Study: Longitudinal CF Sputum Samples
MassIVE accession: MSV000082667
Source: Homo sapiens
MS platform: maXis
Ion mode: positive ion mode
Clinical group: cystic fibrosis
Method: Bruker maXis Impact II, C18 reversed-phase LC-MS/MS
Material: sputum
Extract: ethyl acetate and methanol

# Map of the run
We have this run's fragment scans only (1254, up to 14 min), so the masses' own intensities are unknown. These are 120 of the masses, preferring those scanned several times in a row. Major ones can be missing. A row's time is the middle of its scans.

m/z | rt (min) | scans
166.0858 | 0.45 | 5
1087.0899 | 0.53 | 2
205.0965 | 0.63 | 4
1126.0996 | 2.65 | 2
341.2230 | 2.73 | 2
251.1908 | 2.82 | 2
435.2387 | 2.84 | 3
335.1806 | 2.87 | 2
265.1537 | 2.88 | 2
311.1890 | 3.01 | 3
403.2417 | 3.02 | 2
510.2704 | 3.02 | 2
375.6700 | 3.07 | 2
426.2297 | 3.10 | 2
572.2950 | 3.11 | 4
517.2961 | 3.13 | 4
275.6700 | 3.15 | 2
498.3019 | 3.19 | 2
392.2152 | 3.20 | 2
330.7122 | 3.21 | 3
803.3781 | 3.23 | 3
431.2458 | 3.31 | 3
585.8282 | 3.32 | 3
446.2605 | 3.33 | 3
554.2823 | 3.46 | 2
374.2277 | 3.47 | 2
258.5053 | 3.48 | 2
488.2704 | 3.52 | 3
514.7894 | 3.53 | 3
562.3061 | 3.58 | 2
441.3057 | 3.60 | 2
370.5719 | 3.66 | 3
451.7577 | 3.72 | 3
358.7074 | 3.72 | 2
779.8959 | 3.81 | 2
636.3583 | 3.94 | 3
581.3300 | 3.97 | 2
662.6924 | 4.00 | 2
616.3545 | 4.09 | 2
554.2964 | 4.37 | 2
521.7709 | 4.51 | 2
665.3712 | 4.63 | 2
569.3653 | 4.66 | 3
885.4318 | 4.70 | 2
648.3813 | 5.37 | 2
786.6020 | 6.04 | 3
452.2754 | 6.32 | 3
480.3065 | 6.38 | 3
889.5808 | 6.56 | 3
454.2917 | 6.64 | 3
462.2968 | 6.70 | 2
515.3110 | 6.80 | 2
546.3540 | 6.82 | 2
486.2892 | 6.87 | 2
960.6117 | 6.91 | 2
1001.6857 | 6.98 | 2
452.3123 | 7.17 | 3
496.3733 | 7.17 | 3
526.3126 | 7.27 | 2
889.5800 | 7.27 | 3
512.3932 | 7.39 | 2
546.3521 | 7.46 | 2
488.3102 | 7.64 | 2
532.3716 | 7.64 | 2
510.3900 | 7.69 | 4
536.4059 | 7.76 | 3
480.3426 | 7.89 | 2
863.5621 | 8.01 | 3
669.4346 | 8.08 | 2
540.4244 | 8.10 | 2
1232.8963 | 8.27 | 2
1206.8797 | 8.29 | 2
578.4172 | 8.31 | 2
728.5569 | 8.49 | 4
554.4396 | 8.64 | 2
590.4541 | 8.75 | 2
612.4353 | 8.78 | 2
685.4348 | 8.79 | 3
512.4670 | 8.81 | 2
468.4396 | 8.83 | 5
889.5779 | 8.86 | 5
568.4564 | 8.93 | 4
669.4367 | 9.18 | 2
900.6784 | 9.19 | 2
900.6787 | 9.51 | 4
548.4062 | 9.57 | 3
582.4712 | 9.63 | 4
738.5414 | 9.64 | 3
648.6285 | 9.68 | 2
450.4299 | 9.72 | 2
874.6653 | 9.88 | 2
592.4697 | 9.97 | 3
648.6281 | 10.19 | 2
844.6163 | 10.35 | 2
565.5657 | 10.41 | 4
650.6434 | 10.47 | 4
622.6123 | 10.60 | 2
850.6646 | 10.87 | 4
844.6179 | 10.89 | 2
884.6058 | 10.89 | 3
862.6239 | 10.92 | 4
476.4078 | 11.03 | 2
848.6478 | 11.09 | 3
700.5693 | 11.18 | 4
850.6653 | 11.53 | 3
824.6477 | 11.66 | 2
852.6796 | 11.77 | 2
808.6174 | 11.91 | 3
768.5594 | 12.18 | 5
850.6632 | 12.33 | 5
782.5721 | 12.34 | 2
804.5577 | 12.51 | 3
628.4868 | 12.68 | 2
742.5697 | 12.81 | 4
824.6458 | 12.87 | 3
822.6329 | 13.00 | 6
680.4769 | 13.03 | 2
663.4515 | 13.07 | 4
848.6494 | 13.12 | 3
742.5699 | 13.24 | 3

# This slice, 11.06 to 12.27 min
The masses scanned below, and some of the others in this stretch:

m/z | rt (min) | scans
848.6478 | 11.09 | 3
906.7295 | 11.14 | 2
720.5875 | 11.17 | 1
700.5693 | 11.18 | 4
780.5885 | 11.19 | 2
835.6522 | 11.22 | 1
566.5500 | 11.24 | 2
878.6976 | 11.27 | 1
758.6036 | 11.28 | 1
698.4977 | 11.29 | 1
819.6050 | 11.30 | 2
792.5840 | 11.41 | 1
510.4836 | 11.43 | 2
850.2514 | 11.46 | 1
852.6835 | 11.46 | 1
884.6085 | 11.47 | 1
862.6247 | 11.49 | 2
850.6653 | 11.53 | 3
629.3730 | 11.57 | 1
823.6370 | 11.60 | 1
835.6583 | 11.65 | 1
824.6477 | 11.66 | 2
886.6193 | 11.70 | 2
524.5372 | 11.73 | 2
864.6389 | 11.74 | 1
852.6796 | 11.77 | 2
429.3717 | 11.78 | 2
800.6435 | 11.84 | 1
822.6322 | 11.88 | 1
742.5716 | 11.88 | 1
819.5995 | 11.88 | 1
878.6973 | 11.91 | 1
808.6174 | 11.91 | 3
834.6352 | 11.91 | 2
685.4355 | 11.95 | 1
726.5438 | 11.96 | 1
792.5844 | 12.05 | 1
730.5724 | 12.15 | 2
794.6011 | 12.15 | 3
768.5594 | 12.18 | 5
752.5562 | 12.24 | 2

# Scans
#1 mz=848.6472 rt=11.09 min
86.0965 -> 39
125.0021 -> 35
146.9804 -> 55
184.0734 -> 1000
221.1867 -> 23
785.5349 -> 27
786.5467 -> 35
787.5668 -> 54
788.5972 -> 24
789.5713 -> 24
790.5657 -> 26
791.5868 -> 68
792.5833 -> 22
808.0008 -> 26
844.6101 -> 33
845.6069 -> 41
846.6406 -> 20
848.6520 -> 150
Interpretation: A weak lead: PC O-42:6, C50H90NO7P, [M+H]+. This scan alone may not settle the call. Confidence 0.69.

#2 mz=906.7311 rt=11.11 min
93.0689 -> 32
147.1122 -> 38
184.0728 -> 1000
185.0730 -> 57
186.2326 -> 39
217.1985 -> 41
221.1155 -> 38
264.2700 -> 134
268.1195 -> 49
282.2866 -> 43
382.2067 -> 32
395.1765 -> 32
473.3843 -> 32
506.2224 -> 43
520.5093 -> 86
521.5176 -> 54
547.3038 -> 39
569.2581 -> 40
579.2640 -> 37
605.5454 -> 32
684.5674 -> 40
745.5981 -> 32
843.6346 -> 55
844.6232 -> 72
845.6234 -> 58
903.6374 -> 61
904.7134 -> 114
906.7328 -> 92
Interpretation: A weak lead: PC O-46:5, C54H100NO7P, [M+H]+. This scan alone may not settle the call. Confidence 0.69.
Peak assignments:
- 906.7328 = C54H101NO7P+ (precursor)
- 520.5093 = C34H66NO2+

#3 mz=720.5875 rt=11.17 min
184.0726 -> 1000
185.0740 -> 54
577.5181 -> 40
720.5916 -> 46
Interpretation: ether phosphatidylcholine; PC O-32:0; C40H82NO7P; [M+H]+.

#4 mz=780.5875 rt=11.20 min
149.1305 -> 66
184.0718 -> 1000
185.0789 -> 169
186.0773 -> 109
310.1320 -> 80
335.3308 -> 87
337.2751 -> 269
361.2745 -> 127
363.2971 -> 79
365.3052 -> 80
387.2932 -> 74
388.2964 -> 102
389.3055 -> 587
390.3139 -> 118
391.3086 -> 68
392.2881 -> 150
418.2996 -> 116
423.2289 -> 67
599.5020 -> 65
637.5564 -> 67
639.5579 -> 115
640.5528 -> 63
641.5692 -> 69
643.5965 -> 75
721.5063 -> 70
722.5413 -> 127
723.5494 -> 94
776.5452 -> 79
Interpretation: Best ion formula, uncertain: C45H83NO7P+. Confidence 0.78.
Peak assignments:
- 639.5579 = C42H73NO3+•
- 637.5564 = C43H73O3+
- 599.5020 = C39H67O4+ loss of C6H16NO3P
- 423.2289 = C23H36O5P+
- 389.3055 = C25H41O3+
- 388.2964 = C21H43NO3P+
- 365.3052 = C23H41O3+
- 361.2745 = C23H37O3+
- 337.2751 = C24H35N+•
- 335.3308 = C23H43O+

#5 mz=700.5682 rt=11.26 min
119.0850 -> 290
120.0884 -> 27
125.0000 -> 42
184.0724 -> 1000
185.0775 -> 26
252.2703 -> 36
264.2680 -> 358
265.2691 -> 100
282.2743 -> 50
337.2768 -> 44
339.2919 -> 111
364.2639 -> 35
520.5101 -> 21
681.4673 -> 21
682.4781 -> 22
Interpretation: [M+H]+ of HexCer 18:1;O2/16:0, C40H77NO8 (rule-based lipid annotation). Double-bond positions are not determined.
Peak assignments:
- 339.2919 = C24H37N+•
- 264.2680 = C18H34N+
- 119.0850 = C9H11+

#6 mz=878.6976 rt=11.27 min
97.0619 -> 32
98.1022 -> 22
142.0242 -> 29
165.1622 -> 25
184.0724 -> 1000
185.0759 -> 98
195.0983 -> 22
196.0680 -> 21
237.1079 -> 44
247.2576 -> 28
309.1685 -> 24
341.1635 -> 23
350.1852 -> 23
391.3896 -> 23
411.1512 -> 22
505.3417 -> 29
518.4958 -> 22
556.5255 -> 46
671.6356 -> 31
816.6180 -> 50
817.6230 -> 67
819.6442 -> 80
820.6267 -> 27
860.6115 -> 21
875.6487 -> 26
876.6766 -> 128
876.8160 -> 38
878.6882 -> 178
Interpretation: Lipid: PC O-44:5 (C52H96NO7P, [M+H]+).

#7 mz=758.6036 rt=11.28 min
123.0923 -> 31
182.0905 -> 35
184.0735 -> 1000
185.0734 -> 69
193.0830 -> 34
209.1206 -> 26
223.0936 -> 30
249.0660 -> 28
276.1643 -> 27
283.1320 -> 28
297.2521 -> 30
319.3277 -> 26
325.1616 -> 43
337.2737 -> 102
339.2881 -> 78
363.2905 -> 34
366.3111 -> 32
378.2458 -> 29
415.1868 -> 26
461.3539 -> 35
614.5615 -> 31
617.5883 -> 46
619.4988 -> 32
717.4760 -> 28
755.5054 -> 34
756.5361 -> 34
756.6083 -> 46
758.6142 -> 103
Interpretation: Best ion formula, uncertain: C43H85NO7P+. Confidence 0.80.
Peak assignments:
- 339.2881 = C21H39O3+
- 337.2737 = C21H37O3+

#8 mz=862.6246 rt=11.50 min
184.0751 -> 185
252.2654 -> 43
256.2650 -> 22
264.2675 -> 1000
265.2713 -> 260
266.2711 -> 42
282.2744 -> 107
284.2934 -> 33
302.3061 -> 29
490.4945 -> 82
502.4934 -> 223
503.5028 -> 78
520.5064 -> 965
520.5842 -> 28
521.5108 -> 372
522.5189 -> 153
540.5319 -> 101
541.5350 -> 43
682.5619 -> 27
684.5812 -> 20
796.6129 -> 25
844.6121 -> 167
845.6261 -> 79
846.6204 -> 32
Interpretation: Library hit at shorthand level: Hex2Cer 18:1;O2/16:0 | C46H87NO13 | [M+H]+.
Peak assignments:
- 844.6121 = C46H86NO12+ loss of H2O
- 682.5619 = C40H76NO7+ loss of C6H12O6
- 520.5064 = C34H66NO2+
- 284.2934 = C18H38NO+
- 264.2675 = C18H34N+

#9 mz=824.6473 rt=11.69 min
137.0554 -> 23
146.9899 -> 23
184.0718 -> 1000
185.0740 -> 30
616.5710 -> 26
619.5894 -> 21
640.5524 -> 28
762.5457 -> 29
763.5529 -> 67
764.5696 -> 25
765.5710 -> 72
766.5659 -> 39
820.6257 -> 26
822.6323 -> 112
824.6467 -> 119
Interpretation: ether phosphatidylcholine; PC O-40:4; C48H90NO7P; [M+H]+.

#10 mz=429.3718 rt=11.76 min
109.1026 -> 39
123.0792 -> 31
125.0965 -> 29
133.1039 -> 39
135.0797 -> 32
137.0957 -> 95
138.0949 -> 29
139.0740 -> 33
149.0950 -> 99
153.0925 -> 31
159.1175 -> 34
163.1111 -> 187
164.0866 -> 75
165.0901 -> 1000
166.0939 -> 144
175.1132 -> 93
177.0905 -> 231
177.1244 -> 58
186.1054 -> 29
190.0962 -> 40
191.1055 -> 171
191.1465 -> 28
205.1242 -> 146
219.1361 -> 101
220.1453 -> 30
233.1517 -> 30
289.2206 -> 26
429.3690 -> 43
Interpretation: The ion is C29H49O2+. This scan alone may not settle the call. Confidence 0.97.
Peak assignments:
- 429.3690 = C29H49O2+ (precursor)
- 191.1055 = C12H15O2+
- 177.0905 = C11H13O2+
- 165.0901 = C10H13O2+
- 163.1111 = C11H15O+
- 149.0950 = C10H13O+
- 137.0957 = C9H13O+

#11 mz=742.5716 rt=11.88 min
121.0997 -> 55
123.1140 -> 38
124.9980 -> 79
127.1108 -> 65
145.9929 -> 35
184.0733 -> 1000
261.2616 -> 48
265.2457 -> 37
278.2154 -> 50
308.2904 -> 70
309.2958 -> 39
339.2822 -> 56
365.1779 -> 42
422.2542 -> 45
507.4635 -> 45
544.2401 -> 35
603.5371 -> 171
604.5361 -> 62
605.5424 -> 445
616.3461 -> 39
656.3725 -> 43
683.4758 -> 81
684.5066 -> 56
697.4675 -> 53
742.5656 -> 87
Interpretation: Lipid: PC O-34:3 (C42H80NO7P, [M+H]+).
Peak assignments:
- 742.5656 = C42H81NO7P+ (precursor)
- 127.1108 = C8H15O+

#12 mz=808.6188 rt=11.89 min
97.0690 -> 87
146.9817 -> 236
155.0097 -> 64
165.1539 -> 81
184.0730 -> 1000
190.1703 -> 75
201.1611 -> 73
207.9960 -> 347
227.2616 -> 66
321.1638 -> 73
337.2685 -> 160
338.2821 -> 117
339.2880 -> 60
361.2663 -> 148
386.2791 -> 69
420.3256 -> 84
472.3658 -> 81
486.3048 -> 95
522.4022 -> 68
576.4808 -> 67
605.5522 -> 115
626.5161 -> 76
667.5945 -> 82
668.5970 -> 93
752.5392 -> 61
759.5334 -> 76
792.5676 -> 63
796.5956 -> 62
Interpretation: Best ion formula, uncertain: C47H87NO7P+. Confidence 0.74.
Peak assignments:
- 668.5970 = C44H78NO3+ loss of C3H9O4P
- 605.5522 = C42H71NO+•
- 420.3256 = C29H42NO+
- 339.2880 = C21H39O3+
- 321.1638 = C25H21+
- 155.0097 = C3H8O5P+

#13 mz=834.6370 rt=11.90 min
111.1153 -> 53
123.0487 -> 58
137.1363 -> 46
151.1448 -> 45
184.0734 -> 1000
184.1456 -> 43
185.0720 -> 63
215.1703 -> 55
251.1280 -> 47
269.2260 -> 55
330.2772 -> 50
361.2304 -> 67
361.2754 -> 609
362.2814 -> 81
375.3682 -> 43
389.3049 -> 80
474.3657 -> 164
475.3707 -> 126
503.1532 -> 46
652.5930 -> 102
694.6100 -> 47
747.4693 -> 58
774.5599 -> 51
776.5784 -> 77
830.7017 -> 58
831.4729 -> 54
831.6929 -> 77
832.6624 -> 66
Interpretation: Best ion formula, uncertain: C49H89NO7P+. Confidence 0.56.
Peak assignments:
- 389.3049 = C25H41O3+
- 361.2754 = C26H35N+•
- 330.2772 = C22H36NO+
- 269.2260 = C20H29+
- 251.1280 = C14H19O4+

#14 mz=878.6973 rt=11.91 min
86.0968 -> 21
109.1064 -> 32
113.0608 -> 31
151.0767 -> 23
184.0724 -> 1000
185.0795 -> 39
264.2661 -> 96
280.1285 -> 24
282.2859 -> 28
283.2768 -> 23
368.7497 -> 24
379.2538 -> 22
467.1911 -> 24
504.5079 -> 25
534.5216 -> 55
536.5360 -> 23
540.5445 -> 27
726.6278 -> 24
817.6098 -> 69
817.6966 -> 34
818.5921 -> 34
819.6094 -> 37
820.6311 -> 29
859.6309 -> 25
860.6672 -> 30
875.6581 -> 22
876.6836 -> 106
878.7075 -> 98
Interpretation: [M+H]+ of PC O-44:5, C52H96NO7P (rule-based lipid annotation). Only the total of carbons and double bonds is known.
Peak assignments:
- 878.7075 = C52H97NO7P+ (precursor)
- 534.5216 = C35H68NO2+

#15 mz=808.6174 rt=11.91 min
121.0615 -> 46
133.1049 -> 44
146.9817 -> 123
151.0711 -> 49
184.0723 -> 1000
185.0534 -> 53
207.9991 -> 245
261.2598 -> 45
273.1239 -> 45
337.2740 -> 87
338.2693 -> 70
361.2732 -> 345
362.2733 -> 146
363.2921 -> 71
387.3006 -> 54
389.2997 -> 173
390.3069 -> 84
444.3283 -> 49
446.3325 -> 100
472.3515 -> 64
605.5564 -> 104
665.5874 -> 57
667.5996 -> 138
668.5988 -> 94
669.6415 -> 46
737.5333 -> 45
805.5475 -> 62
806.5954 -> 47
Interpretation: Best ion formula, uncertain: C47H87NO7P+. This scan alone may not settle the call. Confidence 0.72.
Peak assignments:
- 668.5988 = C44H78NO3+ loss of C3H9O4P
- 667.5996 = C45H79O3+ loss of C2H8NO4P
- 665.5874 = C45H77O3+
- 387.3006 = C22H44O3P+
- 361.2732 = C23H37O3+
- 338.2693 = C20H36NO3+
- 337.2740 = C21H37O3+
- 273.1239 = C13H22O4P+

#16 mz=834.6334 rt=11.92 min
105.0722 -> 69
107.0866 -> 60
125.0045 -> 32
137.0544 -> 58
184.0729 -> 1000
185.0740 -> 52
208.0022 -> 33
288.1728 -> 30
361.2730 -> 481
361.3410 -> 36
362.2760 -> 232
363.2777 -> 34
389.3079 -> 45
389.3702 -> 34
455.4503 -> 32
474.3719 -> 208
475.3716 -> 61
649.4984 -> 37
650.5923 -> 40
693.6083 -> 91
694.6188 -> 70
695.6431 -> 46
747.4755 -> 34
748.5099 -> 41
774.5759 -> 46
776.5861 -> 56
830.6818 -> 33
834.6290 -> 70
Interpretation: Best ion formula, uncertain: C47H90NNaO7P+. Another ion of the same compound would help confirm this. Confidence 0.53.
Peak assignments:
- 834.6290 = C47H90NNaO7P+ (precursor)
- 774.5759 = C44H82NNaO6P+ loss of C3H8O
- 361.2730 = C23H37O3+

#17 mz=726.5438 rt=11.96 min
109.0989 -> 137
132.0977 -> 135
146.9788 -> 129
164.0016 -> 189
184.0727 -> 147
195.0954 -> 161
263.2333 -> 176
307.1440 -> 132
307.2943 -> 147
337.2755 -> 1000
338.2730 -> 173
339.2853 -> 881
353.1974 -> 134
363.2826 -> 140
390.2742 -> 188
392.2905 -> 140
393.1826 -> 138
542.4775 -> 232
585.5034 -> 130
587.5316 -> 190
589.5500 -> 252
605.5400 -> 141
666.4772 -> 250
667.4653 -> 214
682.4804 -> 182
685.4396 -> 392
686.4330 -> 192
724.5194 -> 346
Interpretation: The ion is C41H77NO7P+. This scan alone may not settle the call.

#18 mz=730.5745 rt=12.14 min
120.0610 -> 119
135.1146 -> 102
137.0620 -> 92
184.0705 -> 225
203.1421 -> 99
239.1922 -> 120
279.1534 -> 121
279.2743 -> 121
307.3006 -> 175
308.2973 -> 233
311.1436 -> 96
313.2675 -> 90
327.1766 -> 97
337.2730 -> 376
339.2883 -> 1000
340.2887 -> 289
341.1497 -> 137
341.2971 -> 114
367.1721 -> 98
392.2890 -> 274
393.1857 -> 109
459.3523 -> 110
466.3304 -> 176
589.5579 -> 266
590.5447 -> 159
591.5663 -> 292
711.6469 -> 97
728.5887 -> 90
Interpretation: The ion is C41H81NO7P+.

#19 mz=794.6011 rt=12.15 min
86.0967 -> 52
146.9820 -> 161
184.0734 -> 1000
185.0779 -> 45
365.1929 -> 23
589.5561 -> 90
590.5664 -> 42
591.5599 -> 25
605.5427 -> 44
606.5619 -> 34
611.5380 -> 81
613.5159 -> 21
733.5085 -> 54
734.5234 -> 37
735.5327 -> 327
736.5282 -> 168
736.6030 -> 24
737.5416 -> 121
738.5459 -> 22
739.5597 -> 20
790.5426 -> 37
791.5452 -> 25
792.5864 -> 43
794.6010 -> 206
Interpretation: Probably PC O-38:5, C46H84NO7P, as [M+H]+. This scan alone may not settle the call. Confidence 0.73.
Peak assignments:
- 794.6010 = C46H85NO7P+ (precursor)
- 736.5282 = C42H75NO7P+ loss of C4H10
- 735.5327 = C43H76O7P+ loss of C3H9N
- 611.5380 = C41H71O3+ loss of C5H14NO4P
- 590.5664 = C42H72N+
- 589.5561 = C39H73O3+
- 86.0967 = C5H12N+

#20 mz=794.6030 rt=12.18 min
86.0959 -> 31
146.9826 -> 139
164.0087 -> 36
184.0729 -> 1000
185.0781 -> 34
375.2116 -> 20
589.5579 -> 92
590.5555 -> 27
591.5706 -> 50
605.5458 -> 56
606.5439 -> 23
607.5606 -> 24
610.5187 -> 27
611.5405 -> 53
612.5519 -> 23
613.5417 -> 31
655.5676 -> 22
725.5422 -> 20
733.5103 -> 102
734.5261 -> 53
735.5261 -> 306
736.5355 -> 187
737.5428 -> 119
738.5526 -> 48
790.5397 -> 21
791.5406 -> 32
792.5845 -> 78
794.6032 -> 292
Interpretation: Probably PC O-38:5, C46H84NO7P, as [M+H]+. This scan alone may not settle the call. Confidence 0.74.
Peak assignments:
- 794.6032 = C46H85NO7P+ (precursor)
- 736.5355 = C43H77O7P+•
- 591.5706 = C39H75O3+

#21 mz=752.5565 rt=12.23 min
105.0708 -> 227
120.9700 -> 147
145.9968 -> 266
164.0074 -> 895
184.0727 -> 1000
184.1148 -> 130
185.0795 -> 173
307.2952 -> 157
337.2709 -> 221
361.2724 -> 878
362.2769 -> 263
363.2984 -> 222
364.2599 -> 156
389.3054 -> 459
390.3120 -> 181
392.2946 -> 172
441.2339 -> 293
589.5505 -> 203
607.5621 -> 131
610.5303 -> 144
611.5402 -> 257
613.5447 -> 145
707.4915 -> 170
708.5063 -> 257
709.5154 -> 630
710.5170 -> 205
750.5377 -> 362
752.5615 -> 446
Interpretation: Best ion formula, uncertain: C43H79NO7P+. Confidence 0.74.
Peak assignments:
- 752.5615 = C43H79NO7P+ (precursor)
- 709.5154 = C41H74O7P+ loss of C2H5N
- 708.5063 = C41H73O7P+•
- 611.5402 = C41H71O3+ loss of C2H8NO4P
- 610.5303 = C37H73NO3P+ loss of C6H6O4
- 607.5621 = C39H75O4+ loss of C4H4NO3P
- 392.2946 = C27H38NO+
- 390.3120 = C21H45NO3P+
- 389.3054 = C25H41O3+
- 364.2599 = C18H39NO4P+
- 361.2724 = C23H37O3+
- 185.0795 = C9H13O4+

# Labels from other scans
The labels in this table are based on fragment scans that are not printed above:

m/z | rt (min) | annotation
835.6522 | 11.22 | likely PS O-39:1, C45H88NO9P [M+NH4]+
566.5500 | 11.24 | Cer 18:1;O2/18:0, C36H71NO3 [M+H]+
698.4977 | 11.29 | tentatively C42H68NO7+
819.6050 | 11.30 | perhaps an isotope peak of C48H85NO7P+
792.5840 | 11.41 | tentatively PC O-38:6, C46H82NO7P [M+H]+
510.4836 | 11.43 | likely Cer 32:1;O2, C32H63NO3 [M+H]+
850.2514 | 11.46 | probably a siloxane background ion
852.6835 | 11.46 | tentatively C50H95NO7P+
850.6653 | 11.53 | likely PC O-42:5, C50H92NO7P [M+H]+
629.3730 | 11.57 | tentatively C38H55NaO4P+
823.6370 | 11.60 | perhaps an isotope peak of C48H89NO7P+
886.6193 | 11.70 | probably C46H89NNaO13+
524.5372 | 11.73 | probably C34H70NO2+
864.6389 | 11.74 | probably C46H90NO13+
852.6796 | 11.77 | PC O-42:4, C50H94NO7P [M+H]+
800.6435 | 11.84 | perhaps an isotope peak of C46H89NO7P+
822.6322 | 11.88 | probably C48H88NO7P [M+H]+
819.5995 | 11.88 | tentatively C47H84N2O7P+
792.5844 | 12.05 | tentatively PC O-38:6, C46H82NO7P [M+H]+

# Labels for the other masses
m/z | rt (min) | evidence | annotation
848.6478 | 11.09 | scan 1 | tentatively PC O-42:6, C50H90NO7P [M+H]+
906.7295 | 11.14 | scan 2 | tentatively PC O-46:5, C54H100NO7P [M+H]+
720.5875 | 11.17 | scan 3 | PC O-32:0, C40H82NO7P [M+H]+
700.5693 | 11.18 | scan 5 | HexCer 18:1;O2/16:0, C40H77NO8 [M+H]+
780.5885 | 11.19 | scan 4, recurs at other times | tentatively C45H83NO7P+ (perhaps background, or a peak's tail)
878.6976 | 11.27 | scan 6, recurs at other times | PC O-44:5, C52H96NO7P [M+H]+ (perhaps background, or a peak's tail)
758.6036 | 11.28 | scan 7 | tentatively C43H85NO7P+
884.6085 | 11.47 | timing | probably [M+Na]+ of the molecule that gives 862.6247 (putatively Hex2Cer 18:1;O2/16:0)
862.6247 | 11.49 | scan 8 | putatively Hex2Cer 18:1;O2/16:0, C46H87NO13 [M+H]+
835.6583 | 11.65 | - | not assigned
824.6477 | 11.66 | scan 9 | PC O-40:4, C48H90NO7P [M+H]+
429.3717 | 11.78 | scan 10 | probably C29H49O2+
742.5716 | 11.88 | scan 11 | PC O-34:3, C42H80NO7P [M+H]+
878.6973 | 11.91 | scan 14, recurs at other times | PC O-44:5, C52H96NO7P [M+H]+ (perhaps background, or a peak's tail)
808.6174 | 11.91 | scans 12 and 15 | tentatively C47H87NO7P+
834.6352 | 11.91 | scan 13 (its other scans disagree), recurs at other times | tentatively C49H89NO7P+ (perhaps background, or a peak's tail)
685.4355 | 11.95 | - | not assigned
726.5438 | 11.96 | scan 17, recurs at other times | probably C41H77NO7P+ (perhaps background, or a peak's tail)
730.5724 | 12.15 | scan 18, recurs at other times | probably C41H81NO7P+ (perhaps background, or a peak's tail)
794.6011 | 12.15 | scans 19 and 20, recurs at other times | likely PC O-38:5, C46H84NO7P [M+H]+ (perhaps background, or a peak's tail)
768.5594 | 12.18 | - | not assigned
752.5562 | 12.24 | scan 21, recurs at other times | tentatively C43H79NO7P+ (perhaps background, or a peak's tail)

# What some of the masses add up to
- At 11.49 min, 2 masses probably come from one molecule, putatively Hex2Cer 18:1;O2/16:0 (C46H87NO13): 862.6247 [M+H]+ and 884.6085 [M+Na]+.